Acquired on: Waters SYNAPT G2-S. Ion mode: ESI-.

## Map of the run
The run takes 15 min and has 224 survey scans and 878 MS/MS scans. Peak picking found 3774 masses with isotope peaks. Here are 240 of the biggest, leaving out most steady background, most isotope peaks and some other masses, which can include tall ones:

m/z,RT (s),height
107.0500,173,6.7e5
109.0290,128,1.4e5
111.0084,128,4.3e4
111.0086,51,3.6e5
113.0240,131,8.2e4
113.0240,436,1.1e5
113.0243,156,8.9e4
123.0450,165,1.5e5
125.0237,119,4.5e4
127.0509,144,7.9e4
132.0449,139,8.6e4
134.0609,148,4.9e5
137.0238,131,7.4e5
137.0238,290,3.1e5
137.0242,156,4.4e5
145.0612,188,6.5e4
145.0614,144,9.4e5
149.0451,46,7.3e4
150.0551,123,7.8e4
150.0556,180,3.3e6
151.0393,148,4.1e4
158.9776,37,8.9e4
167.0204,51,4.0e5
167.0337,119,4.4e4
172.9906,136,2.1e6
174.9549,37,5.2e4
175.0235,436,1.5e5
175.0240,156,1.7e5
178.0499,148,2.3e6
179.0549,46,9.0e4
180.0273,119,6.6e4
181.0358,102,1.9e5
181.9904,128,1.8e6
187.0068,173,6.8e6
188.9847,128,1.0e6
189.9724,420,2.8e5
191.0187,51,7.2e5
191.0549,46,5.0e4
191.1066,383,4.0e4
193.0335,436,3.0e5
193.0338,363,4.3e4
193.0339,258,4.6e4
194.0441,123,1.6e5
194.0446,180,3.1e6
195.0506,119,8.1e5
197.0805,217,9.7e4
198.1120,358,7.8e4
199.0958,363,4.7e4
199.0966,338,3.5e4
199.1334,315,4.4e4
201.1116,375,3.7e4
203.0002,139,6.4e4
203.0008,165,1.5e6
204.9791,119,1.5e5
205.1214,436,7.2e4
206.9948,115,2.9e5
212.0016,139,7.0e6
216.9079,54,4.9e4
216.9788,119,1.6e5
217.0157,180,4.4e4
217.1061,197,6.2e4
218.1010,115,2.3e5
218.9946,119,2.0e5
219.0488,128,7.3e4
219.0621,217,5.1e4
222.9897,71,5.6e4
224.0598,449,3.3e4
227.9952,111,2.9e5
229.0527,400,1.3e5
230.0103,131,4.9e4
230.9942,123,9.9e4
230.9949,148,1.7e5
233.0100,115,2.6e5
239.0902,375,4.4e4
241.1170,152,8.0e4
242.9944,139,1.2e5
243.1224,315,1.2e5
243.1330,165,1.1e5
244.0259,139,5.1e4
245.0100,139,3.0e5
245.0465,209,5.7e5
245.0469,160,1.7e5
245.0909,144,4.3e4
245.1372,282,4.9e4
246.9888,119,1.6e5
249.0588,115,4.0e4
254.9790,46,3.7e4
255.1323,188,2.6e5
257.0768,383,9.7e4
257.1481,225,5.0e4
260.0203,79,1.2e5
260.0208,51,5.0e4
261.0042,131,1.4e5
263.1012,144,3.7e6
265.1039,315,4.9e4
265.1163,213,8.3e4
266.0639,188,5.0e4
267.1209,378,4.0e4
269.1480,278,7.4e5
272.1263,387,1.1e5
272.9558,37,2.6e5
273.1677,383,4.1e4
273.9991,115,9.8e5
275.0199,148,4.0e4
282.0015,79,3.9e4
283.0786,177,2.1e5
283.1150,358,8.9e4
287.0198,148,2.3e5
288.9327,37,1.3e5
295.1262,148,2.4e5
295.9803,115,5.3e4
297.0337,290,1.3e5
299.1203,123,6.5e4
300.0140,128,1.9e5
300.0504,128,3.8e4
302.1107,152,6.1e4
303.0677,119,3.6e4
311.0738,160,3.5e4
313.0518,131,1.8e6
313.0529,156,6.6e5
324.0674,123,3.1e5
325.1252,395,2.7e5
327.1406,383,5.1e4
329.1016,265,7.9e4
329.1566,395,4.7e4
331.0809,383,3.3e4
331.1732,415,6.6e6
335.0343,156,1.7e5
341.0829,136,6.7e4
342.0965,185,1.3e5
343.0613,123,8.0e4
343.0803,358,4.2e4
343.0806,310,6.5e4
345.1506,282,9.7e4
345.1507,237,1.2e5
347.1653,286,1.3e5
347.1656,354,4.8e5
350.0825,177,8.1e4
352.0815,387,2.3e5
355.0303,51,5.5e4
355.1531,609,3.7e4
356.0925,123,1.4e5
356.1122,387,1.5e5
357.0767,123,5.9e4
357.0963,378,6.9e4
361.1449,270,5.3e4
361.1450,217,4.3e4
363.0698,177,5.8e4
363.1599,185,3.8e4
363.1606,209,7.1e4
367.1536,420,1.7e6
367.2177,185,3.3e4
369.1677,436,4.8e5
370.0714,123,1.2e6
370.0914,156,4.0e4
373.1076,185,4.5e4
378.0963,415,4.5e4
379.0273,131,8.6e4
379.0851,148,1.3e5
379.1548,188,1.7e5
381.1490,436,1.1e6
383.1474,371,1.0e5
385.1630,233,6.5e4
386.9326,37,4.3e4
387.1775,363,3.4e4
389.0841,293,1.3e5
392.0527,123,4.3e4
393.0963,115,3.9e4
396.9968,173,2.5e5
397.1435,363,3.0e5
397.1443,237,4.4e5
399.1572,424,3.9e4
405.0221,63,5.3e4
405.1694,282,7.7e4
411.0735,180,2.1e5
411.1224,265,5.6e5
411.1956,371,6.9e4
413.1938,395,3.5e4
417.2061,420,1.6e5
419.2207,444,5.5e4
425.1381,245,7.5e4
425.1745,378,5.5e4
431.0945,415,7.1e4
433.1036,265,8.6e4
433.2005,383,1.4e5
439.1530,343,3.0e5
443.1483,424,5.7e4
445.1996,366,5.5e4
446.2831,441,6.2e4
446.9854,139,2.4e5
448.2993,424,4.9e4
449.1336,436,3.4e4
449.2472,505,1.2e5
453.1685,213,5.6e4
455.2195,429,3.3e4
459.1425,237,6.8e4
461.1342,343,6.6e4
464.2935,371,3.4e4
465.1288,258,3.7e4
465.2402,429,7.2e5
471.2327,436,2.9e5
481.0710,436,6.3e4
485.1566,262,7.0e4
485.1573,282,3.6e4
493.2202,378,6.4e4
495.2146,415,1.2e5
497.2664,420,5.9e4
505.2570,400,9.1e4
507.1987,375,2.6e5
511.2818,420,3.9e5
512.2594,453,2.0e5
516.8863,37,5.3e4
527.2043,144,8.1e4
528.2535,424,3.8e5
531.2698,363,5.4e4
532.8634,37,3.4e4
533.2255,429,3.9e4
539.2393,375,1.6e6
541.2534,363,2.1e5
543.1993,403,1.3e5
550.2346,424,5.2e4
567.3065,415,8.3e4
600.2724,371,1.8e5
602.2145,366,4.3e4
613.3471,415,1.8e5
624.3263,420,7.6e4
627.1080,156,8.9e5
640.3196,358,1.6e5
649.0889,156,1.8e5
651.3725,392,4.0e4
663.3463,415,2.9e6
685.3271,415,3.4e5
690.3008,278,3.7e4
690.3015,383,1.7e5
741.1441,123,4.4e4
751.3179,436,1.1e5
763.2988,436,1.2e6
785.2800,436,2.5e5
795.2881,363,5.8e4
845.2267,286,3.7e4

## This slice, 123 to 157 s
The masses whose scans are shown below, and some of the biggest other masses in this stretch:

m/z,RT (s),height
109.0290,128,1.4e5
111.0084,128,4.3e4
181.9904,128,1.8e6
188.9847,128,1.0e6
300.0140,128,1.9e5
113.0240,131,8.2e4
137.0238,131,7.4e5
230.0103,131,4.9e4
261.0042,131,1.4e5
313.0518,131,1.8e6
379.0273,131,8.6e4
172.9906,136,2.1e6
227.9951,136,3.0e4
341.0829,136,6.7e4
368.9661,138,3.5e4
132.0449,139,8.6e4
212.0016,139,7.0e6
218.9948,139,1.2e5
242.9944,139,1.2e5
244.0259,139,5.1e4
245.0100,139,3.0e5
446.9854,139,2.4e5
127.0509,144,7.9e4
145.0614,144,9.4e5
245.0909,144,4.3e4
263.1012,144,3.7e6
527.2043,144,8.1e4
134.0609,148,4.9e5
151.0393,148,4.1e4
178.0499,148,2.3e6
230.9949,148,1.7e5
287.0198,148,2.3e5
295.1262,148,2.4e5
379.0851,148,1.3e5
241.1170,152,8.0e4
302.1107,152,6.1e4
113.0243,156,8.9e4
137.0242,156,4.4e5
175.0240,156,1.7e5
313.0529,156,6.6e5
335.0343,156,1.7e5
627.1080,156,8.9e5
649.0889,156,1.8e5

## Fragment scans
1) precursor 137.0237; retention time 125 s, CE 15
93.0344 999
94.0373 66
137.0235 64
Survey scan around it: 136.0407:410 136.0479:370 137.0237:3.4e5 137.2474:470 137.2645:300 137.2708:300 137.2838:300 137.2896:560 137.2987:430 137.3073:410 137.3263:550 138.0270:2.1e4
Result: Ion C7H5O3-, likely [M-H]- of C7H6O3; structure open. Confidence 0.95.
Peak formulas, by exact mass: 137.0235 C7H5O3- (precursor); 93.0344 C6H5O- (loss of CO2)
Possible structures for C7H6O3 [M-H]- (probability): Salicylic acid, O=C(O)c1ccccc1O: 37%; 4-Hydroxybenzoic acid, O=C(O)c1ccc(O)cc1: 4%; other: 59%

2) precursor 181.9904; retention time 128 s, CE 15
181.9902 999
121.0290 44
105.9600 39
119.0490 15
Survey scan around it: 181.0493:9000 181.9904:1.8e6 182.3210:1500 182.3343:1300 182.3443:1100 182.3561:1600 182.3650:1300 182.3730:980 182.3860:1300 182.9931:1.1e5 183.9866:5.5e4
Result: Composition C7H4NO3S-; not identified further.

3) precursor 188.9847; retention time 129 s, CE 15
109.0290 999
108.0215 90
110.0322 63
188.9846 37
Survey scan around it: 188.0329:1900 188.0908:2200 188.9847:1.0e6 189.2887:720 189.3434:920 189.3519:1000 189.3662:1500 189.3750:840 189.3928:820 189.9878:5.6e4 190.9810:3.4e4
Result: Ion C6H5O5S-, likely [M-H]- of C6H6O5S; structure open. Confidence 0.98. Likely class: Organic sulfuric acids and derivatives.
Peak formulas, by exact mass: 188.9846 C6H5O5S- (precursor); 109.0290 C6H5O2- (loss of SO3)
Possible structures for C6H6O5S [M-H]- (probability): Pyrocatechol sulfate, O=S(=O)(O)Oc1ccccc1O: 46%; other: 54%

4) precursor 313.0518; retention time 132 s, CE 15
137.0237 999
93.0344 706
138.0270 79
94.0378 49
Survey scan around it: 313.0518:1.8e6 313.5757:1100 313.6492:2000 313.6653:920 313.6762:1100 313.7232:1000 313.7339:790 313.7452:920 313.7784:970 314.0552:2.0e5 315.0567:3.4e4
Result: Formula candidates: C8H13N2O11- 0.14. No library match.

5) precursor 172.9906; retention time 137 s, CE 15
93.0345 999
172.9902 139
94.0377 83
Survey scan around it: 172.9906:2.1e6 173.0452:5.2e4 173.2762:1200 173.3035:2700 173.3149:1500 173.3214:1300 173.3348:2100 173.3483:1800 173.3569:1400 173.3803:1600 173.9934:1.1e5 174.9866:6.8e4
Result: Phenylsulfate, O=S(=O)(O)Oc1ccccc1; C6H6O4S, [M-H]-. No standard was run. Confidence 0.94.
Peak formulas, by exact mass: 172.9902 C6H5O4S- (precursor); 93.0345 C6H5O- (loss of SO3)
Possible structures for C6H6O4S [M-H]- (probability): Phenylsulfate, O=S(=O)(O)Oc1ccccc1: 94%; other: 6%

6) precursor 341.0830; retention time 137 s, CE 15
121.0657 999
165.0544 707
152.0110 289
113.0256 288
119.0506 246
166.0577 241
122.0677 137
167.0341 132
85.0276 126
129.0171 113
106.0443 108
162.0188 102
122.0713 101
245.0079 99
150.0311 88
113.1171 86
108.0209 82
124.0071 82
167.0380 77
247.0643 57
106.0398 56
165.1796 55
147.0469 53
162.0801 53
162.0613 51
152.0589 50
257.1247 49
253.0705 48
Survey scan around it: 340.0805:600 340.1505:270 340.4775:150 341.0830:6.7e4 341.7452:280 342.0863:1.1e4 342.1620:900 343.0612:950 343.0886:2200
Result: Tentative composition C13H18NaO9-. This ion alone may not settle the call. Confidence 0.52.
Peak formulas, by exact mass: 165.0544 C7H10NaO3-; 129.0171 C3H6NaO4-; 121.0657 C8H9O-; 119.0506 C8H7O-; 113.0256 C5H5O3-; 85.0276 C2H6NaO2-

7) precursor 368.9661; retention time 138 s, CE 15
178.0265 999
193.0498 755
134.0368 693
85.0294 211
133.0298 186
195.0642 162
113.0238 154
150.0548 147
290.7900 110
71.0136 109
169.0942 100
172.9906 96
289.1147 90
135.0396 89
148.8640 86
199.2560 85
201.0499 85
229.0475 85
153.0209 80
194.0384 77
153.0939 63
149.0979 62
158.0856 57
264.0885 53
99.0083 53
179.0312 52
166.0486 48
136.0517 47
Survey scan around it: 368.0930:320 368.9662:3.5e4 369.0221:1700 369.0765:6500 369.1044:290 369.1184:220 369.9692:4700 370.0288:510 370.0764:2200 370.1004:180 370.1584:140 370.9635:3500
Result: No confident formula. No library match.

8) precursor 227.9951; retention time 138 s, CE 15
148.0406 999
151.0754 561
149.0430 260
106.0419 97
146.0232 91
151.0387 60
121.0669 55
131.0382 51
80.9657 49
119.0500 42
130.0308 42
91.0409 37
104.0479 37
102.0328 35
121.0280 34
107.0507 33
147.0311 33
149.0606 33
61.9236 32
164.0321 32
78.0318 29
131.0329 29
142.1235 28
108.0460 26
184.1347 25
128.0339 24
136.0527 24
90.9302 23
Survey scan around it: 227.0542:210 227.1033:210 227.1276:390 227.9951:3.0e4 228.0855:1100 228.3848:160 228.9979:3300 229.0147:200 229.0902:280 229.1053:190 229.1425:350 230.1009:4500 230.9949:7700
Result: Composition C8H6NO5S-; not identified further. A better scan would help confirm this. Confidence 0.91.
Peak formulas, by exact mass: 148.0406 C8H6NO2- (loss of SO3); 80.9657 HO3S-

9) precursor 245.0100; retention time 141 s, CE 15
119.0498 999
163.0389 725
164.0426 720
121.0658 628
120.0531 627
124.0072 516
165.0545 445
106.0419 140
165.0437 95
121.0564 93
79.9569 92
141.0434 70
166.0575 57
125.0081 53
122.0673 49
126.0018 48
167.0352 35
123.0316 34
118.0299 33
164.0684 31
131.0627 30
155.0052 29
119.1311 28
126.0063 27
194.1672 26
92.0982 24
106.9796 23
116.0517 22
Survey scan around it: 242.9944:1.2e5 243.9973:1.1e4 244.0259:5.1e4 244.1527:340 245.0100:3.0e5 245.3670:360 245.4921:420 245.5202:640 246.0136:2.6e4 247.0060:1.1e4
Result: Tentatively 3-(3-Hydroxyphenyl)propionic acid sulfate, O=C(O)CCc1cccc(OS(=O)(=O)O)c1 or a related isomer (C9H10O6S, [M-H]-). A better scan would help confirm this. Confidence 0.53.
Peak formulas, by exact mass: 165.0545 C9H9O3- (loss of SO3); 163.0389 C9H7O3- (loss of H2O3S); 121.0658 C8H9O-; 119.0498 C8H7O-
Possible structures for C9H10O6S [M-H]- (probability): 3-(3-Hydroxyphenyl)propionic acid sulfate, O=C(O)CCc1cccc(OS(=O)(=O)O)c1: 25%; 3-[4-(sulfooxy)phenyl]propanoic acid, O=C(O)CCc1ccc(OS(=O)(=O)O)cc1: 3%; other: 72%

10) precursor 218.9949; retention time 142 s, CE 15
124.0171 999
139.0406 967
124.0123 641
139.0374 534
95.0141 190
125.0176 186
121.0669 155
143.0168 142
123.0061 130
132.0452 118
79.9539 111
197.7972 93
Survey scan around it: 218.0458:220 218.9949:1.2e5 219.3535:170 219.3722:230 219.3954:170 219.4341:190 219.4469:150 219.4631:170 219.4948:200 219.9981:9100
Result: Elutes with scan 5, and together they fit one molecule, C6H6O4S, as [M-H]- there and [M+HCOO]- here. So this ion is probably C7H7O6S-.
Peak formulas, by exact mass: 139.0406 C7H7O3- (loss of SO3); 95.0141 C5H3O2-
Possible structures for C7H8O6S [M-H]- (probability): Methylpyrogallol sulfate 1, COc1cccc(O)c1OS(=O)(=O)O: 8%; Methylpyrogallol sulfate 2, COc1cccc(OS(=O)(=O)O)c1O: 6%; 2-methylpyrogallol sulfate, COc1c(O)cccc1OS(=O)(=O)O: 3%; other: 83%

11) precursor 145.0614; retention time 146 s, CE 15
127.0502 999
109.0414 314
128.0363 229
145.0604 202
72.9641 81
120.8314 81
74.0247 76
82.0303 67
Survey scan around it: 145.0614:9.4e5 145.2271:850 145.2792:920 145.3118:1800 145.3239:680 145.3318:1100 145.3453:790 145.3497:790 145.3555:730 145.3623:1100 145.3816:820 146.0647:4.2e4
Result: Likely Glutamine, NC(=O)CCC(N)C(=O)O (C5H10N2O3, [M-H]-). Confidence 0.74.
Peak formulas, by exact mass: 145.0604 C5H9N2O3- (precursor); 128.0363 C5H6NO3- (loss of NH3); 127.0502 C5H7N2O2- (loss of H2O); 109.0414 C5H5N2O- (loss of 2 H2O); 82.0303 C4H4NO- (loss of CH5NO2); 74.0247 C2H4NO2- glycinate
Possible structures for C5H10N2O3 [M-H]- (probability): Glutamine, NC(=O)CCC(N)C(=O)O: 74%; other: 26%

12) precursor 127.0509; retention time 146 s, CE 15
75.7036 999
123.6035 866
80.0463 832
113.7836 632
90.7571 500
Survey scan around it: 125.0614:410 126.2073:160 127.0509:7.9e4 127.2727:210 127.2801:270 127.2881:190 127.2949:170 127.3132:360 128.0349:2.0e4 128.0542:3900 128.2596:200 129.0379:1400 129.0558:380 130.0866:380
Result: Elutes with scan 11, whose fragments include this mass, so it may be a piece formed before the scan. Without that clue: Composition C5H7N2O2-; not identified further. This ion alone may not settle the call. Much of the strong signal is not assigned to this ion.

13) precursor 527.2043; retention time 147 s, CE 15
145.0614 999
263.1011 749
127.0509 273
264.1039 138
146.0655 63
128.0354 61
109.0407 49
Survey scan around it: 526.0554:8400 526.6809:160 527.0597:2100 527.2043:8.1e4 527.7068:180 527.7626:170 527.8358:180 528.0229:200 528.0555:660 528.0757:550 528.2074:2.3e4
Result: Possibly a dimer of the ion at 263.1011. No confident formula. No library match.

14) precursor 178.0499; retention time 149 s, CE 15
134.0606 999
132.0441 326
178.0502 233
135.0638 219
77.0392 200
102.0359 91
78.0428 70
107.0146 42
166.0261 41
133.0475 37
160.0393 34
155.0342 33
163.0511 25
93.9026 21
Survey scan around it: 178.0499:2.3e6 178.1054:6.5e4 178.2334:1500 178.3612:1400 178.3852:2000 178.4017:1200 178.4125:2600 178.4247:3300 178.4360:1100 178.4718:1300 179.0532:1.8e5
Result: Composition C9H8NO3-; not identified further. A better scan would help confirm this. Confidence 0.95.
Peak formulas, by exact mass: 178.0502 C9H8NO3- (precursor); 134.0606 C8H8NO- (loss of CO2); 102.0359 C7H4N- (loss of C2H4O3); 77.0392 C6H5-

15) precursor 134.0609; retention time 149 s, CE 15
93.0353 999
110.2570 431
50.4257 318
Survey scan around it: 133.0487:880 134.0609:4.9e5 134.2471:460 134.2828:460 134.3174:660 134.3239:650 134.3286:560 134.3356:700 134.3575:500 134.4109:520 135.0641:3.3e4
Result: Comes out with scan 14, whose fragments include this mass, so it may be a piece formed before the scan. From this scan alone: Ion C8H8NO-, likely [M-H]- of C8H9NO; structure open. A better scan would help confirm this. Confidence 0.84.
Peak formulas, by exact mass: 93.0353 C6H5O- (loss of C2H3N)

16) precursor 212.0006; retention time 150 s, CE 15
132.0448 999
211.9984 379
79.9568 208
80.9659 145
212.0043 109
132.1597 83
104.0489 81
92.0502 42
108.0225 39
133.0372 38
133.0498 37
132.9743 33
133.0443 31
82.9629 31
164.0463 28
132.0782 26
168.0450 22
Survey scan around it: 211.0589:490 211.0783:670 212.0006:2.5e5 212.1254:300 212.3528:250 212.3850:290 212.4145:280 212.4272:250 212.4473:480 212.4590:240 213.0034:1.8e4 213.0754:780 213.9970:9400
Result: [M-H]- of C8H7NO4S; best candidate, uncertain: Indoxyl sulfate, O=S(=O)(O)Oc1c[nH]c2ccccc12. Confidence 0.54.
Peak formulas, by exact mass: 212.0043 C8H6NO4S- (precursor); 132.0448 C8H6NO- (loss of SO3); 92.0502 C6H6N-; 80.9659 HO3S-
Possible structures for C8H7NO4S [M-H]- (probability): Indoxyl sulfate, O=S(=O)(O)Oc1c[nH]c2ccccc12: 54%; O=S(=O)(O)Oc1ccc2[nH]ccc2c1 (in silico): 3%; other: 43%

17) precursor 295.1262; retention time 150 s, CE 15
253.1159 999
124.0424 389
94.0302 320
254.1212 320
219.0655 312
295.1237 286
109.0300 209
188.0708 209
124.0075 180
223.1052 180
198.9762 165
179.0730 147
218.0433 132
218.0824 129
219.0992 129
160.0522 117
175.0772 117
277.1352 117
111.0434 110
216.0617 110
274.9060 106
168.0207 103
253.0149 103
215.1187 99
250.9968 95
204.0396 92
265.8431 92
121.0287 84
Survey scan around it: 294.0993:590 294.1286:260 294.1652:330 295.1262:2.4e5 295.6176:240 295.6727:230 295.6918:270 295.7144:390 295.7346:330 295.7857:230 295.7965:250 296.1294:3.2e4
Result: Losses from the precursor: C2H2O to 253.1159. No confident formula. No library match.

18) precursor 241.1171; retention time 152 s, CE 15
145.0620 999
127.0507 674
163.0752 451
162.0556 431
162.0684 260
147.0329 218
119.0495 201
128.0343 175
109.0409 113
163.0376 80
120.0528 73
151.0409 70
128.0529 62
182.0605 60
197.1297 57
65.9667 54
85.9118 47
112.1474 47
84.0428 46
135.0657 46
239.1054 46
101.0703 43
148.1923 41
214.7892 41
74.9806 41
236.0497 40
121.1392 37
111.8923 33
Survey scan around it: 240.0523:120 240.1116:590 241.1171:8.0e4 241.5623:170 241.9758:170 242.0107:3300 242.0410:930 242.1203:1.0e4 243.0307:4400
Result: Ion C11H17N2O4-, likely [M-H]- of C11H18N2O4; structure open. Confidence 0.88. Likely class: Carboxylic acids and derivatives.
Peak formulas, by exact mass: 197.1297 C10H17N2O2- (loss of CO2); 163.0752 C10H11O2- (loss of CH6N2O2); 162.0556 C9H8NO2-; 151.0409 C8H7O3- (loss of C3H10N2O); 145.0620 C5H9N2O3- (loss of C6H8O); 135.0657 C5H11O4-; 128.0343 C5H6NO3-; 127.0507 C5H7N2O2-; 119.0495 C8H7O-; 109.0409 C5H5N2O-
Possible structures for C11H18N2O4 [M-H]- (probability): CCC=CCC(=O)NC(CCC(N)=O)C(=O)O (in silico): 12%; other: 88%

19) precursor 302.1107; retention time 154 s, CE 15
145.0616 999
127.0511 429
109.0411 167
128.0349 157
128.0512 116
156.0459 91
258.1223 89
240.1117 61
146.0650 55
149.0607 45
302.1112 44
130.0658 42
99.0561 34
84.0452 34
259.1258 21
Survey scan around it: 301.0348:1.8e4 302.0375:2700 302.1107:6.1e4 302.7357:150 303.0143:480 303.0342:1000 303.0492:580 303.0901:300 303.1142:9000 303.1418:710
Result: No confident formula. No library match.

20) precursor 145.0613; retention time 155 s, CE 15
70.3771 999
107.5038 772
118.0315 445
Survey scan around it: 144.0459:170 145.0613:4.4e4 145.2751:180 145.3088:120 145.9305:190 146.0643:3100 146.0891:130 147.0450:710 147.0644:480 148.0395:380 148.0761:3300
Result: Composition C5H9N2O3-; not identified further. A better scan would help confirm this. Much of the strong signal is not assigned to this ion.

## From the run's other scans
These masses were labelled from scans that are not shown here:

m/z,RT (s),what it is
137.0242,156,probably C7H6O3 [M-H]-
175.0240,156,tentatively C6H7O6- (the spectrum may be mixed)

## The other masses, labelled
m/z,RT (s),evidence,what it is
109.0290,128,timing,probably an in-source fragment of the molecule that gives 188.9847 (C6H6O5S)
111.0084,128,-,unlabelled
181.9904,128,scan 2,probably C7H4NO3S-
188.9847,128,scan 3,probably C6H6O5S [M-H]-
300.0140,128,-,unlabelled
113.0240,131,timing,probably an in-source fragment of the molecule that gives 341.0829 (tentatively C13H18NaO9-)
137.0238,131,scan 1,probably C7H6O3 [M-H]-
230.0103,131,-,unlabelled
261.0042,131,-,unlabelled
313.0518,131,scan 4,unlabelled
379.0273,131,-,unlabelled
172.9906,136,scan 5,"Phenylsulfate, C6H6O4S [M-H]-"
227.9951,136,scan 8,probably C8H6NO5S-
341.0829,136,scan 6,tentatively C13H18NaO9-
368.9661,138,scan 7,unlabelled
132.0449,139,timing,probably an in-source fragment of the molecule that gives 212.0016 (tentatively Indoxyl sulfate)
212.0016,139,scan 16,"tentatively Indoxyl sulfate, C8H7NO4S [M-H]-"
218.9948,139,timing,probably [M+HCOO]- of the molecule that gives 172.9906 (Phenylsulfate)
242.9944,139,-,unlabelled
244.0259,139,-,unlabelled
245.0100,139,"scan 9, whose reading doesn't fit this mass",unlabelled
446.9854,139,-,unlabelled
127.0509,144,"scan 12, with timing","C5H7N2O2-, probably an in-source fragment of the molecule that gives 145.0614 (likely Glutamine)"
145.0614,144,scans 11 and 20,"likely Glutamine, C5H10N2O3 [M-H]-"
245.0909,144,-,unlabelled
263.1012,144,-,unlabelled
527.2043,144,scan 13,unlabelled
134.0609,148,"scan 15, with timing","C8H8NO-, probably an in-source fragment of the molecule that gives 178.0499 (C9H8NO3-)"
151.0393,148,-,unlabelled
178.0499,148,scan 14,probably C9H8NO3-
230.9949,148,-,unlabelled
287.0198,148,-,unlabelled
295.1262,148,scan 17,unlabelled
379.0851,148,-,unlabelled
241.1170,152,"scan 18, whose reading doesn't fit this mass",unlabelled
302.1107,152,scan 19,unlabelled
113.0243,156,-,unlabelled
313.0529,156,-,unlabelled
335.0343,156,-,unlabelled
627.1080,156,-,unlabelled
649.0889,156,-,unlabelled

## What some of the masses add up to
- At 128 s, 2 masses probably come from one molecule, C6H6O5S: 188.9847 [M-H]- and 109.0290 fragment.
- At 136 s, 2 masses probably come from one molecule, Phenylsulfate (C6H6O4S): 172.9906 [M-H]- and 218.9948 [M+HCOO]-.
- At 139 s, 2 masses probably come from one molecule, tentatively Indoxyl sulfate (C8H7NO4S): 212.0016 [M-H]- and 132.0449 fragment.
- At 144 s, 2 masses probably come from one molecule, likely Glutamine (C5H10N2O3): 145.0614 [M-H]- and 127.0509 fragment.